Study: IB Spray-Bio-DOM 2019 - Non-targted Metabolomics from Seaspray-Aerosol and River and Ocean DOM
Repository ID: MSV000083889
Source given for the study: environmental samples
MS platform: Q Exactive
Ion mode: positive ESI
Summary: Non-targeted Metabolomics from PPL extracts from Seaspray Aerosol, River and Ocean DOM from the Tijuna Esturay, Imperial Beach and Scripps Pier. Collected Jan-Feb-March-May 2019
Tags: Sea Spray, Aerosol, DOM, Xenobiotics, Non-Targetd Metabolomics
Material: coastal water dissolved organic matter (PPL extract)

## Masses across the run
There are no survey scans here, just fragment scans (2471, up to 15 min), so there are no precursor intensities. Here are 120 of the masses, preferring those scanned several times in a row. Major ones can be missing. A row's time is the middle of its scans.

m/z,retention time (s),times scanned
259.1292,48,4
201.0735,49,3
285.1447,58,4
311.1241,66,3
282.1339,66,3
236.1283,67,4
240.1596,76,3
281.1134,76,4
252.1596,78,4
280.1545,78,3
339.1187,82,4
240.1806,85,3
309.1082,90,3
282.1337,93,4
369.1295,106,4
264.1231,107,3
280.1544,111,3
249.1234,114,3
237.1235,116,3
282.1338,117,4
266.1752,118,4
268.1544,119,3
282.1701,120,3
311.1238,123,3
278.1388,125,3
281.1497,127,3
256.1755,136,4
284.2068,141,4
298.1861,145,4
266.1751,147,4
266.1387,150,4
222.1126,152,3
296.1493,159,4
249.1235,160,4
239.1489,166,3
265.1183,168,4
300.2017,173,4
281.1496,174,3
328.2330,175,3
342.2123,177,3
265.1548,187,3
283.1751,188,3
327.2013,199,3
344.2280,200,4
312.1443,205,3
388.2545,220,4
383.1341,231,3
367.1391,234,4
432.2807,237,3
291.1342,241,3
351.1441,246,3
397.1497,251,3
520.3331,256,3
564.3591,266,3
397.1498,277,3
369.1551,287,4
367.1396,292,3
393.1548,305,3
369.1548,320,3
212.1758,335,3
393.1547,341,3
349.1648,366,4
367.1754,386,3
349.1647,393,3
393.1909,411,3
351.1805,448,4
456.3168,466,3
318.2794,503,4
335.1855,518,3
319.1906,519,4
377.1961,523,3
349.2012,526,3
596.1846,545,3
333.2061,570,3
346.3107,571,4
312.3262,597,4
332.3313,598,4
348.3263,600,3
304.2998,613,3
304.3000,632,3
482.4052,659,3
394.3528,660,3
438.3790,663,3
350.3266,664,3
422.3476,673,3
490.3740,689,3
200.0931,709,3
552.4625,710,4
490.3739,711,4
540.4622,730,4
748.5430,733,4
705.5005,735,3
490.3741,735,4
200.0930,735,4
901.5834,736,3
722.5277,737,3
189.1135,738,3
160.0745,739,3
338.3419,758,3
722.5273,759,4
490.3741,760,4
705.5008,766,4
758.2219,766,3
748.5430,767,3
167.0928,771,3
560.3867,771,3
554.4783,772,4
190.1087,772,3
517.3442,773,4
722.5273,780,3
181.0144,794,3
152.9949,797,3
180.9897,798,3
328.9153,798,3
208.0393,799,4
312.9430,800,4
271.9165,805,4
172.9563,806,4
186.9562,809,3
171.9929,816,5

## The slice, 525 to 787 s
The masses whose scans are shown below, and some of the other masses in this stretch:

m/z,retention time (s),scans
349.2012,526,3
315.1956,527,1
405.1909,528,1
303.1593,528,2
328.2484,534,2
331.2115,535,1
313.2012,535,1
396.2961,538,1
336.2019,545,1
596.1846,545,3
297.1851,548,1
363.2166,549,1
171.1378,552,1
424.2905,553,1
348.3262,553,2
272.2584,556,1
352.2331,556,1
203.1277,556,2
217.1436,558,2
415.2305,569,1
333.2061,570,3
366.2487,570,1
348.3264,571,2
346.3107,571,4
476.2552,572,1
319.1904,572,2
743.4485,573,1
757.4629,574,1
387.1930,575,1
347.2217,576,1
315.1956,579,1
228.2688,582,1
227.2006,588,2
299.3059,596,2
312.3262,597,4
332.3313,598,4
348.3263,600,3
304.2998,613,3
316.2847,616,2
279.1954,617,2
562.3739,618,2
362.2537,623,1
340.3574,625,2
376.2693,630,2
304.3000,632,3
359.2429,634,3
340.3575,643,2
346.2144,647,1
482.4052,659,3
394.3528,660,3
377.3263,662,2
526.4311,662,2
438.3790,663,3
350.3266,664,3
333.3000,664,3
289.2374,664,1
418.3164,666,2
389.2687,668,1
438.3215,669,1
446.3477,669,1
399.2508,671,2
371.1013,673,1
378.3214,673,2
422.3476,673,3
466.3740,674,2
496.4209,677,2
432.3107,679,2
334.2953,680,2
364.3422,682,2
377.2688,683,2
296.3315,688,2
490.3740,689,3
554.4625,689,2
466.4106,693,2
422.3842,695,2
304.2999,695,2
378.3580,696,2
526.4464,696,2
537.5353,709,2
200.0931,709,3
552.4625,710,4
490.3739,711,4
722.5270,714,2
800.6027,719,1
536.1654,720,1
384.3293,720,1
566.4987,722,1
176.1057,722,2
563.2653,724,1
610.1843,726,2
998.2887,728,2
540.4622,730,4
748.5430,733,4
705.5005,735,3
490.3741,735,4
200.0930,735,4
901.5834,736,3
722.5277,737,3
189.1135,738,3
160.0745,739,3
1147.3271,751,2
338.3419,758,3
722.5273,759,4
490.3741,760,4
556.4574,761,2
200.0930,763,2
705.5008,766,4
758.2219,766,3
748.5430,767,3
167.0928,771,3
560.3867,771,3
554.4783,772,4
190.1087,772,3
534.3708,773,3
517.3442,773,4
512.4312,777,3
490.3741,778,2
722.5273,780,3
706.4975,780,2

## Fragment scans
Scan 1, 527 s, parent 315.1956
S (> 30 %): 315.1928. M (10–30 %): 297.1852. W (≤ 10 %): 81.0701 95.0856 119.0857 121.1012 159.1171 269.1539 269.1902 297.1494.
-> Precursor loses H2O to 297.1852, CH2O2 to 269.1902, C2H6O to 269.1539. Fragments with one fitting formula: 159.1171 C12H15+, 121.1012 C9H13+, 119.0857 C9H11+, 95.0856 C7H11+, 81.0701 C6H9+.

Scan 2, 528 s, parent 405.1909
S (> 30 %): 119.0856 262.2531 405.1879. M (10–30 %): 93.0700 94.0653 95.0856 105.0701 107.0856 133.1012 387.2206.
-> Fragments with one fitting formula: 133.1012 C10H13+, 119.0856 C9H11+, 107.0856 C8H11+, 105.0701 C8H9+, 95.0856 C7H11+, 94.0653 C6H8N+, 93.0700 C7H9+.

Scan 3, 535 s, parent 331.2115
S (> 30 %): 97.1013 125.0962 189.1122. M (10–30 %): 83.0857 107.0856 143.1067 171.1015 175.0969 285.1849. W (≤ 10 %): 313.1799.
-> Likely formula C17H30O6 ([M+H]+, ion C17H31O6+).
Assigned peaks:
  189.1122 C9H17O4+
  175.0969 C8H15O4+
  171.1015 C9H15O3+
  143.1067 C8H15O2+
  125.0962 C8H13O+
  107.0856 C8H11+
  97.1013 C7H13+
  83.0857 C6H11+

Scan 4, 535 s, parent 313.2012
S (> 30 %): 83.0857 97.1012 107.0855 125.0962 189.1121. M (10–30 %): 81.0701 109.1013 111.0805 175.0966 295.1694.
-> Comes out with scan 3, and together they fit one molecule, C17H30O6, as [M+H]+ there and [M+H-H2O]+ here. The ion is then C17H29O5+.
Assigned peaks:
  189.1121 C9H17O4+
  175.0966 C8H15O4+
  125.0962 C8H13O+
  111.0805 C7H11O+
  109.1013 C8H13+
  107.0855 C8H11+
  97.1012 C7H13+
  83.0857 C6H11+
  81.0701 C6H9+

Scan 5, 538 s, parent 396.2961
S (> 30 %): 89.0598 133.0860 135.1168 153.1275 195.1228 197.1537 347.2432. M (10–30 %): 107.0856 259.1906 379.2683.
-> Likely formula C19H38O7 ([M+NH4]+, ion C19H42NO7+).
Assigned peaks:
  379.2683 C19H39O7+
  347.2432 C18H35O6+
  197.1537 C12H21O2+
  195.1228 C8H19O5+
  153.1275 C10H17O+
  135.1168 C10H15+
  133.0860 C6H13O3+
  107.0856 C8H11+
  89.0598 C4H9O2+
Chance of each structure for C19H38O7 [M+NH4]+:
  0.10 COC(=O)CCCCCCCCCOCCOCCOCCOCCO (in silico)
  0.90 other

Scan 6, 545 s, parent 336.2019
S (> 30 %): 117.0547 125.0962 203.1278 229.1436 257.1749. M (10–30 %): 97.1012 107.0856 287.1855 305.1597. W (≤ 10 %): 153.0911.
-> Likely formula C15H26O7 ([M+NH4]+, ion C15H30NO7+).
Assigned peaks:
  305.1597 C14H25O7+
  257.1749 C14H25O4+
  229.1436 C12H21O4+
  203.1278 C10H19O4+
  153.0911 C9H13O2+
  125.0962 C8H13O+
  117.0547 C5H9O3+
  107.0856 C8H11+
  97.1012 C7H13+

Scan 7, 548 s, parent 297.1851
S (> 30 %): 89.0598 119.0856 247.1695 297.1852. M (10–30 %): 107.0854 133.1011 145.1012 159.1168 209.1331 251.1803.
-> Composition C20H25O2+; not identified further.
Assigned peaks:
  297.1852 C20H25O2+ precursor
  251.1803 C19H23+
  247.1695 C16H23O2+
  209.1331 C16H17+
  159.1168 C12H15+
  145.1012 C11H13+
  133.1011 C10H13+
  119.0856 C9H11+
  107.0854 C8H11+

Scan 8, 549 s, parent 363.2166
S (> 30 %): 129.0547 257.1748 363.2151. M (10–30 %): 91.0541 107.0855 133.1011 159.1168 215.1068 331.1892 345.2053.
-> Likely formula C21H30O5 ([M+H]+, ion C21H31O5+).
Assigned peaks:
  363.2151 C21H31O5+ precursor
  345.2053 C21H29O4+
  257.1748 C14H25O4+
  215.1068 C14H15O2+
  159.1168 C12H15+
  133.1011 C10H13+
  129.0547 C6H9O3+
  107.0855 C8H11+
  91.0541 C7H7+

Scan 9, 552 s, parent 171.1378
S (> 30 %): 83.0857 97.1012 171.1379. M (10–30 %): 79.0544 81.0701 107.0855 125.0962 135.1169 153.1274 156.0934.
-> Composition C10H19O2+; not identified further.
Assigned peaks:
  171.1379 C10H19O2+ precursor
  153.1274 C10H17O+
  135.1169 C10H15+
  125.0962 C8H13O+
  107.0855 C8H11+
  97.1012 C7H13+
  83.0857 C6H11+
  81.0701 C6H9+
  79.0544 C6H7+

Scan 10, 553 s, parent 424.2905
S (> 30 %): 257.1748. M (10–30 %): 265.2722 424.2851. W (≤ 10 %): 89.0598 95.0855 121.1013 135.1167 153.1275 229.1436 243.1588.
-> Fragments with one fitting formula: 135.1167 C10H15+. Tentative formulas, best first: C20H42NO8+, score 0.09.

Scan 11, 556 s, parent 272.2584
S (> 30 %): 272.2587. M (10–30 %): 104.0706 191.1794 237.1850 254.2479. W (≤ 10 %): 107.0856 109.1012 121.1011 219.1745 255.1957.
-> Likely formula C16H33NO2 ([M+H]+, ion C16H34NO2+).
Assigned peaks:
  272.2587 C16H34NO2+ precursor
  254.2479 C16H32NO+
  191.1794 C14H23+
  121.1011 C9H13+
  109.1012 C8H13+
  107.0856 C8H11+
  104.0706 C4H10NO2+

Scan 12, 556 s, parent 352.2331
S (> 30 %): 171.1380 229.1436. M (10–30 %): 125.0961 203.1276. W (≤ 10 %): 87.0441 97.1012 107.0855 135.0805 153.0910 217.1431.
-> Likely formula C16H30O7 ([M+NH4]+, ion C16H34NO7+). This scan alone may not settle the call.
Assigned peaks:
  217.1431 C11H21O4+
  203.1276 C10H19O4+
  171.1380 C10H19O2+
  125.0961 C8H13O+
  107.0855 C8H11+
  97.1012 C7H13+
  87.0441 C4H7O2+

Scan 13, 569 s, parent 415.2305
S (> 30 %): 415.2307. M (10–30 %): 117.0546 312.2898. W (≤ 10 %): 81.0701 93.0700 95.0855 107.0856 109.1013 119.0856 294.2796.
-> Likely formula C19H36O8 ([M+Na]+, ion C19H36NaO8+). Another ion of the same compound would help confirm this.
Assigned peaks:
  415.2307 C19H36NaO8+ precursor
  119.0856 C9H11+
  117.0546 C5H9O3+
  109.1013 C8H13+
  107.0856 C8H11+
  95.0855 C7H11+
  93.0700 C7H9+
  81.0701 C6H9+

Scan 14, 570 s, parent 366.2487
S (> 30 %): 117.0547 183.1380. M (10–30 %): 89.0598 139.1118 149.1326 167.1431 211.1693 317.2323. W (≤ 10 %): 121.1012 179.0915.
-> Likely formula C17H32O7 ([M+NH4]+, ion C17H36NO7+). This scan alone may not settle the call.
Assigned peaks:
  183.1380 C11H19O2+
  179.0915 C7H15O5+
  167.1431 C11H19O+
  149.1326 C11H17+
  139.1118 C9H15O+
  121.1012 C9H13+
  117.0547 C5H9O3+
  89.0598 C4H9O2+

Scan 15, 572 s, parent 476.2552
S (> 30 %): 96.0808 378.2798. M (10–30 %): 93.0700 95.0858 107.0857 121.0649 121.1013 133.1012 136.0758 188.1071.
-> Fragments with one fitting formula: 136.0758 C8H10NO+, 133.1012 C10H13+, 121.1013 C9H13+, 121.0649 C8H9O+, 107.0857 C8H11+, 96.0808 C6H10N+, 95.0858 C7H11+, 93.0700 C7H9+.

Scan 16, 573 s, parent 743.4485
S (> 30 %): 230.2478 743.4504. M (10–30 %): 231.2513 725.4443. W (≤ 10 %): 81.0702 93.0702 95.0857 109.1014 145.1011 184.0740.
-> Fragments with one fitting formula: 145.1011 C11H13+, 109.1014 C8H13+, 95.0857 C7H11+, 93.0702 C7H9+, 81.0702 C6H9+.

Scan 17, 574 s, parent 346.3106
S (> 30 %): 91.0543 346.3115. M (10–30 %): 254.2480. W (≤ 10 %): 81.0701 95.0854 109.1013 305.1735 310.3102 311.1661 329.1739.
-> Likely formula C23H40NO ([M]+, ion C23H40NO+). Class: Benzene and substituted derivatives.
Assigned peaks:
  346.3115 C23H40NO+ precursor
  254.2480 C16H32NO+
  91.0543 C7H7+
Chance of each structure for C23H40NO [M]+:
  0.06 CC(=O)CCCCCCCCCCCC[N+](C)(C)Cc1ccccc1
  0.04 CCCCCCCCCCCC(=O)CC[N+](C)(C)Cc1ccccc1 (in silico)
  0.03 CCCCCCCCC(=O)CCCCC[N+](C)(C)Cc1ccccc1 (in silico)
  0.87 other

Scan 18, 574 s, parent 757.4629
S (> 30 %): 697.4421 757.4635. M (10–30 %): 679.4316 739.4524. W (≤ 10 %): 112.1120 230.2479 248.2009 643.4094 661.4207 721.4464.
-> Likely formula C42H64N2O10 ([M+H]+, ion C42H65N2O10+).
Assigned peaks:
  757.4635 C42H65N2O10+ precursor
  739.4524 C42H63N2O9+
  697.4421 C40H61N2O8+
  679.4316 C40H59N2O7+
  661.4207 C40H57N2O6+
  643.4094 C40H55N2O5+
  248.2009 C16H26NO+
  230.2479 C14H32NO+
  112.1120 C7H14N+
Chance of each structure for C42H64N2O10 [M+H]+:
  0.05 CNCCNCC1(O)C2OC(=O)C=C2C2C(CC3(O)C2(C)CCC2C3(O)CC3CC(C(C)C4CCCC4)CCC4C(O)CCC2(C=O)C34OC(C)=O)C1O (in silico)
  0.03 CNCCNCC1(O)C2OC(=O)C=C2C2C(CC3(OC(C)=O)C2(C)CCC2C3(O)CC3CC(C(C)C4CCCC4)CCC4C(O)CCC2(C=O)C34O)C1O (in silico)
  0.03 CNCCNCC1(O)C2OC(=O)C=C2C2C(CC3(O)C2(C)CCC2C3(O)CC3CC(C(C)C4CCCC4)CCC4C(OC(C)=O)CCC2(C=O)C34O)C1O (in silico)
  0.89 other

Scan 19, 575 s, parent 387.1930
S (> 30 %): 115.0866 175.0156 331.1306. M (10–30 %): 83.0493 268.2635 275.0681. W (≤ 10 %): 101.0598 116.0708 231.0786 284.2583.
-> Precursor loses C4H8 to 331.1306. Fragments with one fitting formula: 116.0708 C5H10NO2+, 115.0866 C5H11N2O+, 101.0598 C5H9O2+, 83.0493 C5H7O+.

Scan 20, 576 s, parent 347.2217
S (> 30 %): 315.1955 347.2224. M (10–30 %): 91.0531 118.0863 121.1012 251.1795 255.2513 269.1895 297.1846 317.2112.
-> Likely formula C21H30O4 ([M+H]+, ion C21H31O4+).
Assigned peaks:
  347.2224 C21H31O4+ precursor
  317.2112 C20H29O3+
  315.1955 C20H27O3+
  297.1846 C20H25O2+
  269.1895 C19H25O+
  251.1795 C19H23+
  121.1012 C9H13+

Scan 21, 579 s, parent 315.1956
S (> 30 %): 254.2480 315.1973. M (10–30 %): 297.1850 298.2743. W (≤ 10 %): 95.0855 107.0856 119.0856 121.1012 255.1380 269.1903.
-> Composition C20H27O3+; not identified further.

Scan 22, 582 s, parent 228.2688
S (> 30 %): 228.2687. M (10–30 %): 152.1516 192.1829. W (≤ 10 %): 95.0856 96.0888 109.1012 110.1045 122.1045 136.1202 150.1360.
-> Ion formula probably C15H34N+. This spectrum alone may not be enough to confirm it.

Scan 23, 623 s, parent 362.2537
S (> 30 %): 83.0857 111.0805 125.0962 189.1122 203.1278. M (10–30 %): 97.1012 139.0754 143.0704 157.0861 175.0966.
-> Likely formula C18H32O6 ([M+NH4]+, ion C18H36NO6+). Class: Fatty Acyls.
Assigned peaks:
  203.1278 C10H19O4+
  189.1122 C9H17O4+
  175.0966 C8H15O4+
  157.0861 C8H13O3+
  143.0704 C7H11O3+
  139.0754 C8H11O2+
  125.0962 C8H13O+
  111.0805 C7H11O+
  97.1012 C7H13+
  83.0857 C6H11+

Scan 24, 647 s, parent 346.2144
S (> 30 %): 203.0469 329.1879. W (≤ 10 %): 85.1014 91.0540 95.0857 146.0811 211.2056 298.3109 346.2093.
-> Precursor loses NH3 to 329.1879. Tentative formulas, best first: C17H33NO4P+, score 0.73; C22H29NNaO+, score 0.13. Under C17H33NO4P+: assigned product ions: 329.1879 C17H30O4P+, 203.0469 C8H12O4P+, 85.1014 C6H13+.

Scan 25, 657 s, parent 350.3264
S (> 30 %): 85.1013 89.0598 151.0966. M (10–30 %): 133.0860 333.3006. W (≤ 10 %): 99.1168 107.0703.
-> Tentatively 2-[2-(2-tridecoxyethoxy)ethoxy]ethanol, CCCCCCCCCCCCCOCCOCCOCCO or a related isomer (C19H40O4, [M+NH4]+).
Assigned peaks:
  333.3006 C19H41O4+
  151.0966 C6H15O4+
  107.0703 C4H11O3+
  85.1013 C6H13+

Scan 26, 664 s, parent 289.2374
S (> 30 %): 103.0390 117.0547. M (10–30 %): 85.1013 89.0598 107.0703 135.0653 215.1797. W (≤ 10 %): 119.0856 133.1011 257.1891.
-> Likely formula C16H32O4 ([M+H]+, ion C16H33O4+).
Assigned peaks:
  135.0653 C5H11O4+
  133.1011 C10H13+
  119.0856 C9H11+
  117.0547 C5H9O3+
  107.0703 C4H11O3+
  103.0390 C4H7O3+
  85.1013 C6H13+

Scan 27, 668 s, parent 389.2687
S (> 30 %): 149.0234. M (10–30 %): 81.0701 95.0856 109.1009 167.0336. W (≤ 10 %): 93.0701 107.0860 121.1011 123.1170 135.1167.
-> Ion formula probably C24H37O4+. This spectrum alone may not be enough to confirm it.
Assigned peaks:
  167.0336 C8H7O4+
  149.0234 C8H5O3+
  135.1167 C10H15+
  123.1170 C9H15+
  121.1011 C9H13+
  109.1009 C8H13+
  107.0860 C8H11+
  95.0856 C7H11+
  93.0701 C7H9+
  81.0701 C6H9+

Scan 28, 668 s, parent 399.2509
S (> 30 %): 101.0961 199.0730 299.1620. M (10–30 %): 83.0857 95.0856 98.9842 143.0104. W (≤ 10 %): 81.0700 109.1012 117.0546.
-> Level 3: C18H39O7P | [M+H]+ | Tri(butoxyethyl)phosphate or isomer | CCCCOCCOP(=O)(OCCOCCCC)OCCOCCCC. Compound class: Organic acids and derivatives > Organic phosphoric acids and derivatives.
Assigned peaks:
  299.1620 C12H28O6P+
  199.0730 C6H16O5P+
  143.0104 C2H8O5P+
  101.0961 C6H13O+
  98.9842 H4O4P+
  83.0857 C6H11+

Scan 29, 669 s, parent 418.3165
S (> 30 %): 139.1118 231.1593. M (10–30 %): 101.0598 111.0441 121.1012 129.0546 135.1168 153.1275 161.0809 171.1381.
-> Likely formula C22H40O6 ([M+NH4]+, ion C22H44NO6+).
Assigned peaks:
  231.1593 C12H23O4+
  171.1381 C10H19O2+
  161.0809 C7H13O4+
  153.1275 C10H17O+
  139.1118 C9H15O+
  135.1168 C10H15+
  129.0546 C6H9O3+
  121.1012 C9H13+
  111.0441 C6H7O2+
  101.0598 C5H9O2+

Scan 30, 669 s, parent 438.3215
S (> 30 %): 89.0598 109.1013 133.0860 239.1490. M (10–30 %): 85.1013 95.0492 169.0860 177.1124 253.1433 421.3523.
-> Likely formula C25H40O5 ([M+NH4]+, ion C25H44NO5+).
Assigned peaks:
  253.1433 C14H21O4+
  169.0860 C9H13O3+
  109.1013 C8H13+
  95.0492 C6H7O+
  85.1013 C6H13+

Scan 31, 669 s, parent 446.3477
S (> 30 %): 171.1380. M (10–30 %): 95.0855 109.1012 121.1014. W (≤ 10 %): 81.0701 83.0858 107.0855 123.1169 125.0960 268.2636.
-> Ion formula probably C24H48NO6+.
Assigned peaks:
  268.2636 C17H34NO+
  171.1380 C10H19O2+
  125.0960 C8H13O+
  123.1169 C9H15+
  121.1014 C9H13+
  109.1012 C8H13+
  107.0855 C8H11+
  95.0855 C7H11+
  83.0858 C6H11+
  81.0701 C6H9+
Chance of each structure for C24H44O6 [M+NH4]+:
  0.23 Sorbitan monooleate, CCCCCCCCC=CCCCCCCCC(=O)OCC(O)C1OCC(O)C1O
  0.77 other

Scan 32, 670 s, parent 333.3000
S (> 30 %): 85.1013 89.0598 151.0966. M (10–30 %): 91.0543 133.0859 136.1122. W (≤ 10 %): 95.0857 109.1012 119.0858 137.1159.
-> This mass peaks at the same time as that of scan 25, and the two masses fit one molecule, C19H40O4, as [M+NH4]+ there and [M+H]+ here. That would make the ion C19H41O4+.
Assigned peaks:
  151.0966 C6H15O4+
  119.0858 C9H11+
  109.1012 C8H13+
  95.0857 C7H11+
  91.0543 C7H7+
  85.1013 C6H13+
Chance of each structure for C19H40O4 [M+H]+:
  0.51 2-[2-(2-tridecoxyethoxy)ethoxy]ethanol, CCCCCCCCCCCCCOCCOCCOCCO
  0.49 other

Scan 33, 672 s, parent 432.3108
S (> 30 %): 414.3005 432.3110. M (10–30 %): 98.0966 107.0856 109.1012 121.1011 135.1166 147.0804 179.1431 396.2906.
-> Composition C26H42NO4+; not identified further.
Assigned peaks:
  432.3110 C26H42NO4+ precursor
  414.3005 C26H40NO3+
  396.2906 C26H38NO2+
  179.1431 C12H19O+
  147.0804 C10H11O+
  135.1166 C10H15+
  121.1011 C9H13+
  109.1012 C8H13+
  107.0856 C8H11+
  98.0966 C6H12N+

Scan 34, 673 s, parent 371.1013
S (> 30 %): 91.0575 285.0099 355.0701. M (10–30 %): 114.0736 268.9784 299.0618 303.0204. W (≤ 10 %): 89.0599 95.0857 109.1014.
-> Fragments with one fitting formula: 109.1014 C8H13+, 95.0857 C7H11+, 89.0599 C4H9O2+.

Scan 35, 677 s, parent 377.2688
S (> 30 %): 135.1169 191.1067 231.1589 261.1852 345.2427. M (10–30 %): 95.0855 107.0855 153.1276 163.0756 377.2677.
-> Likely formula C23H36O4 ([M+H]+, ion C23H37O4+).
Assigned peaks:
  377.2677 C23H37O4+ precursor
  345.2427 C22H33O3+
  261.1852 C17H25O2+
  231.1589 C12H23O4+
  191.1067 C12H15O2+
  163.0756 C10H11O2+
  153.1276 C10H17O+
  135.1169 C10H15+
  107.0855 C8H11+
  95.0855 C7H11+

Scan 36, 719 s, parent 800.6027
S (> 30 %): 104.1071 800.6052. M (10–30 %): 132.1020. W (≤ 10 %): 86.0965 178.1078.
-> Ion formula probably C48H82NO8+.
Assigned peaks:
  800.6052 C48H82NO8+ precursor
  132.1020 C6H14NO2+
  104.1071 C5H14NO+

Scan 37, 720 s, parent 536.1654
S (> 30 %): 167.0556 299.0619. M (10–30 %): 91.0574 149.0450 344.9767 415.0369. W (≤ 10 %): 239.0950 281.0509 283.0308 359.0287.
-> Reads as siloxane background ion.

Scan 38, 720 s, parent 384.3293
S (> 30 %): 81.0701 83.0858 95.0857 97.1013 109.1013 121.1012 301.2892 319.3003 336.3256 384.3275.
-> Likely formula C23H45NOS ([M+H]+, ion C23H46NOS+).
Assigned peaks:
  384.3275 C23H46NOS+ precursor
  336.3256 C22H42NO+
  319.3003 C22H39O+
  301.2892 C22H37+
  121.1012 C9H13+
  109.1013 C8H13+
  97.1013 C7H13+
  95.0857 C7H11+
  83.0858 C6H11+
  81.0701 C6H9+

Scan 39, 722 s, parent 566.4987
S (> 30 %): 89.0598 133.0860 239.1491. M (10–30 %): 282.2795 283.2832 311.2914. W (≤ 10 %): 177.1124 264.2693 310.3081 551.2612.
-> Fragments with one fitting formula: 133.0860 C6H13O3+, 89.0598 C4H9O2+.

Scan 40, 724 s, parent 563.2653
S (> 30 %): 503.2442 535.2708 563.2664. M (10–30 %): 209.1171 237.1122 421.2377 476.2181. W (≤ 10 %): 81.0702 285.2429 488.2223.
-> Ion formula probably C34H35N4O4+. Class: Tetrapyrroles and derivatives.
Assigned peaks:
  563.2664 C34H35N4O4+ precursor
  535.2708 C33H35N4O3+
  503.2442 C32H31N4O2+
  488.2223 C33H30NO3+
  237.1122 C13H17O4+
  209.1171 C12H17O3+
  81.0702 C6H9+
Chance of each structure for C34H34N4O4 [M+H]+:
  0.20 C=CC1=C(C)c2cc3[nH]c(cc4nc(cc5[nH]c(cc1n2)c(C)c5CCC(=O)O)C(CCOC=O)=C4C)c(C)c3C=C
  0.80 other

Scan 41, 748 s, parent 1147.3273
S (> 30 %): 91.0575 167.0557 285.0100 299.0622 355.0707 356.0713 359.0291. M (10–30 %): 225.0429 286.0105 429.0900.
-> Reads as siloxane background ion.

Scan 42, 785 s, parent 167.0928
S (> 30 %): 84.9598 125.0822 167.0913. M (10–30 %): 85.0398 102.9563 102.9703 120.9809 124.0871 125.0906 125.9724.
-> Composition C7H11N4O+; not identified further. This scan alone may not settle the call. Some main peaks are unassigned, so the spectrum may be mixed.

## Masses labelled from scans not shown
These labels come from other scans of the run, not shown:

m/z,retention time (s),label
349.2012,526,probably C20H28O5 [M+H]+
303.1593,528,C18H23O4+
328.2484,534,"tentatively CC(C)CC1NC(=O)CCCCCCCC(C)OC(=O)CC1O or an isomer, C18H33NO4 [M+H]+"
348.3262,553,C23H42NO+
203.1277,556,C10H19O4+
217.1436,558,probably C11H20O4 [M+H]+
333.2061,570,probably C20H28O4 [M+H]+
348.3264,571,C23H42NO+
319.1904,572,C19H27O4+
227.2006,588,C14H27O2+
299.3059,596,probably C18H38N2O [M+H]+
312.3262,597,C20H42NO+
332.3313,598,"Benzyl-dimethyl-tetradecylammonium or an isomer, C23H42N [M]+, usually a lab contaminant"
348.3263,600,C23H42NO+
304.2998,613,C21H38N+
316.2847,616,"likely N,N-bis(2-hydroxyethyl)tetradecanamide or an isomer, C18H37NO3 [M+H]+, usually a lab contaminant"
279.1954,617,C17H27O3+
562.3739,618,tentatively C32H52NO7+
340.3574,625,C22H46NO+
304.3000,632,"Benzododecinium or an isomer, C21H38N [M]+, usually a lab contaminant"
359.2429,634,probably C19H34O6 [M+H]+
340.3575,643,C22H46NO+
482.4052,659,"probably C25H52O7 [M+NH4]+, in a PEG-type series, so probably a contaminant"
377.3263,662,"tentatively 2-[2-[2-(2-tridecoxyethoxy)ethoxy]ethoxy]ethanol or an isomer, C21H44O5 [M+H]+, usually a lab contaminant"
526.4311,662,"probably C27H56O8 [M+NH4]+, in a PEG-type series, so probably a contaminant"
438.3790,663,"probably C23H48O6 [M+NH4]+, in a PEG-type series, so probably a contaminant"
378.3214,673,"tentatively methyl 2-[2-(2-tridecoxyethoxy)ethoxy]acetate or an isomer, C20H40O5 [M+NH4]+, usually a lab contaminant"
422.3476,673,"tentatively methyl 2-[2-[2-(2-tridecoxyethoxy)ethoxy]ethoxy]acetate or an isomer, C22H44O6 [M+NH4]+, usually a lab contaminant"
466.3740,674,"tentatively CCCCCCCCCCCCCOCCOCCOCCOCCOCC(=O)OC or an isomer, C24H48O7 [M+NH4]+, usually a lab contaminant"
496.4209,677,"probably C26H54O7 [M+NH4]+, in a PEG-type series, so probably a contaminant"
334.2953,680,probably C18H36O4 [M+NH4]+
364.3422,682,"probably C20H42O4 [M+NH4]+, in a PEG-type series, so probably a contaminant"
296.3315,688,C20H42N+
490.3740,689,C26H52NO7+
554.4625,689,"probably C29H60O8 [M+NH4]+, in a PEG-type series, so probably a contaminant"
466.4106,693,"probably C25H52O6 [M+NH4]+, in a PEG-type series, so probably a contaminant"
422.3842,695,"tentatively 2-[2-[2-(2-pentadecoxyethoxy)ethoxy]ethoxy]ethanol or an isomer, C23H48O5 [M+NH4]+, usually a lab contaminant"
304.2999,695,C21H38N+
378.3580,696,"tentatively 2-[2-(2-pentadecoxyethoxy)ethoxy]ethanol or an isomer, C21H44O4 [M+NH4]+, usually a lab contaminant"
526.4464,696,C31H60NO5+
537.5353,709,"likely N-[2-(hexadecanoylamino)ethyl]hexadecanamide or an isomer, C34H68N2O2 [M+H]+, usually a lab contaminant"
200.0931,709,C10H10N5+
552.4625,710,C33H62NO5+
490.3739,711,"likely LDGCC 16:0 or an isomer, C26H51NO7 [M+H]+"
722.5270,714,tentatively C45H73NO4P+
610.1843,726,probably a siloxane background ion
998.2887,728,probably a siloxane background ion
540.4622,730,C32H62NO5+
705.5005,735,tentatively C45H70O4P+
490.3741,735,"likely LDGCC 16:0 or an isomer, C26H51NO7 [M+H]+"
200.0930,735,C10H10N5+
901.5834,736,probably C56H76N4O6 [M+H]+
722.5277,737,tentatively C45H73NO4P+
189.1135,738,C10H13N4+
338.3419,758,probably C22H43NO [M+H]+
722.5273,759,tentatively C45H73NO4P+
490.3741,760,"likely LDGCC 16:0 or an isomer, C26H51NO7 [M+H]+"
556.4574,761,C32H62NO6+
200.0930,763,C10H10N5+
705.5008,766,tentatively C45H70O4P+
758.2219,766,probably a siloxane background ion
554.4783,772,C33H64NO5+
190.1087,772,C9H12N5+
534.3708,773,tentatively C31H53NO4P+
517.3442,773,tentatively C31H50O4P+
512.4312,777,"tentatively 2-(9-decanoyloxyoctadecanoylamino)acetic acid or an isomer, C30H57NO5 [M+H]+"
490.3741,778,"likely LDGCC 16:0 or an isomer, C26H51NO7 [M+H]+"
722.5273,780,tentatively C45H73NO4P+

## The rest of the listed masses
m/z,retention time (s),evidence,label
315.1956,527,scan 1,no label
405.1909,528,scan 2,no label
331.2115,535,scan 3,probably C17H30O6 [M+H]+
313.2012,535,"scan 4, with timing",probably [M+H-H2O]+ of the molecule that gives 331.2115 (C17H30O6)
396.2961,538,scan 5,probably C19H38O7 [M+NH4]+
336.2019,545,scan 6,probably C15H26O7 [M+NH4]+
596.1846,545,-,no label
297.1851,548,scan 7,C20H25O2+
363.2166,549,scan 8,probably C21H30O5 [M+H]+
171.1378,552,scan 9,C10H19O2+
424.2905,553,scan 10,no label
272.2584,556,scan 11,probably C16H33NO2 [M+H]+
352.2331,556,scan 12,probably C16H30O7 [M+NH4]+
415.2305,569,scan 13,probably C19H36O8 [M+Na]+
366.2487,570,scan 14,"probably C17H32O7 [M+NH4]+, in a PEG-type series, so probably a contaminant"
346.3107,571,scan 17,probably C23H40NO [M]+
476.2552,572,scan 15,no label
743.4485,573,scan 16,no label
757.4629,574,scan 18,probably C42H64N2O10 [M+H]+
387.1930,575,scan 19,no label
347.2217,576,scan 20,probably C21H30O4 [M+H]+
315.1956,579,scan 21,probably C20H27O3+
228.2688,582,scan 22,tentatively C15H34N+
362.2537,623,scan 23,probably C18H32O6 [M+NH4]+
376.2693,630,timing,probably [M+NH4]+ of the molecule that gives 359.2429 (C19H34O6)
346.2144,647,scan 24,no label
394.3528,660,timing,"probably [M+NH4]+ of the molecule that gives 377.3263 (C21H44O5), usually a lab contaminant"
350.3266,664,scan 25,"tentatively 2-[2-(2-tridecoxyethoxy)ethoxy]ethanol or an isomer, C19H40O4 [M+NH4]+, usually a lab contaminant"
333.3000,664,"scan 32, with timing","probably [M+H]+ of the molecule that gives 350.3266 (tentatively 2-[2-(2-tridecoxyethoxy)ethoxy]ethanol or an isomer), usually a lab contaminant"
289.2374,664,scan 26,probably C16H32O4 [M+H]+
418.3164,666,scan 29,probably C22H40O6 [M+NH4]+
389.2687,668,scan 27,tentatively C24H37O4+
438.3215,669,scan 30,probably C25H40O5 [M+NH4]+
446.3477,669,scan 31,tentatively C24H48NO6+
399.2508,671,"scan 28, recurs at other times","tentatively Tri(butoxyethyl)phosphate or an isomer, C18H39O7P [M+H]+, usually a lab contaminant (perhaps background, or a peak's tail)"
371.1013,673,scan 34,no label
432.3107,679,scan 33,C26H42NO4+
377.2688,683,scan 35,probably C23H36O4 [M+H]+
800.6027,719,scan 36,tentatively C48H82NO8+
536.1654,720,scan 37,probably a siloxane background ion
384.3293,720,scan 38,probably C23H45NOS [M+H]+
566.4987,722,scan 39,no label
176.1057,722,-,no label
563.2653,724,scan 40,tentatively C34H35N4O4+
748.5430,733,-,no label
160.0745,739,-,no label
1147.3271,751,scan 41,probably a siloxane background ion
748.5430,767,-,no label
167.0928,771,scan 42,probably C7H11N4O+ (the spectrum may be mixed)
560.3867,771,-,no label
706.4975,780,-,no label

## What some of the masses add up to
- At 535 s, 2 masses probably come from one molecule, C17H30O6: 331.2115 [M+H]+ and 313.2012 [M+H-H2O]+.
- At 634 s, 2 masses probably come from one molecule, C19H34O6: 359.2429 [M+H]+ and 376.2693 [M+NH4]+.
- At 662 s, 2 masses probably come from one molecule, tentatively 2-[2-[2-(2-tridecoxyethoxy)ethoxy]ethoxy]ethanol or an isomer (C21H44O5), usually a lab contaminant: 377.3263 [M+H]+ and 394.3528 [M+NH4]+.
- At 664 s, 2 masses probably come from one molecule, tentatively 2-[2-(2-tridecoxyethoxy)ethoxy]ethanol or an isomer (C19H40O4), usually a lab contaminant: 350.3266 [M+NH4]+ and 333.3000 [M+H]+.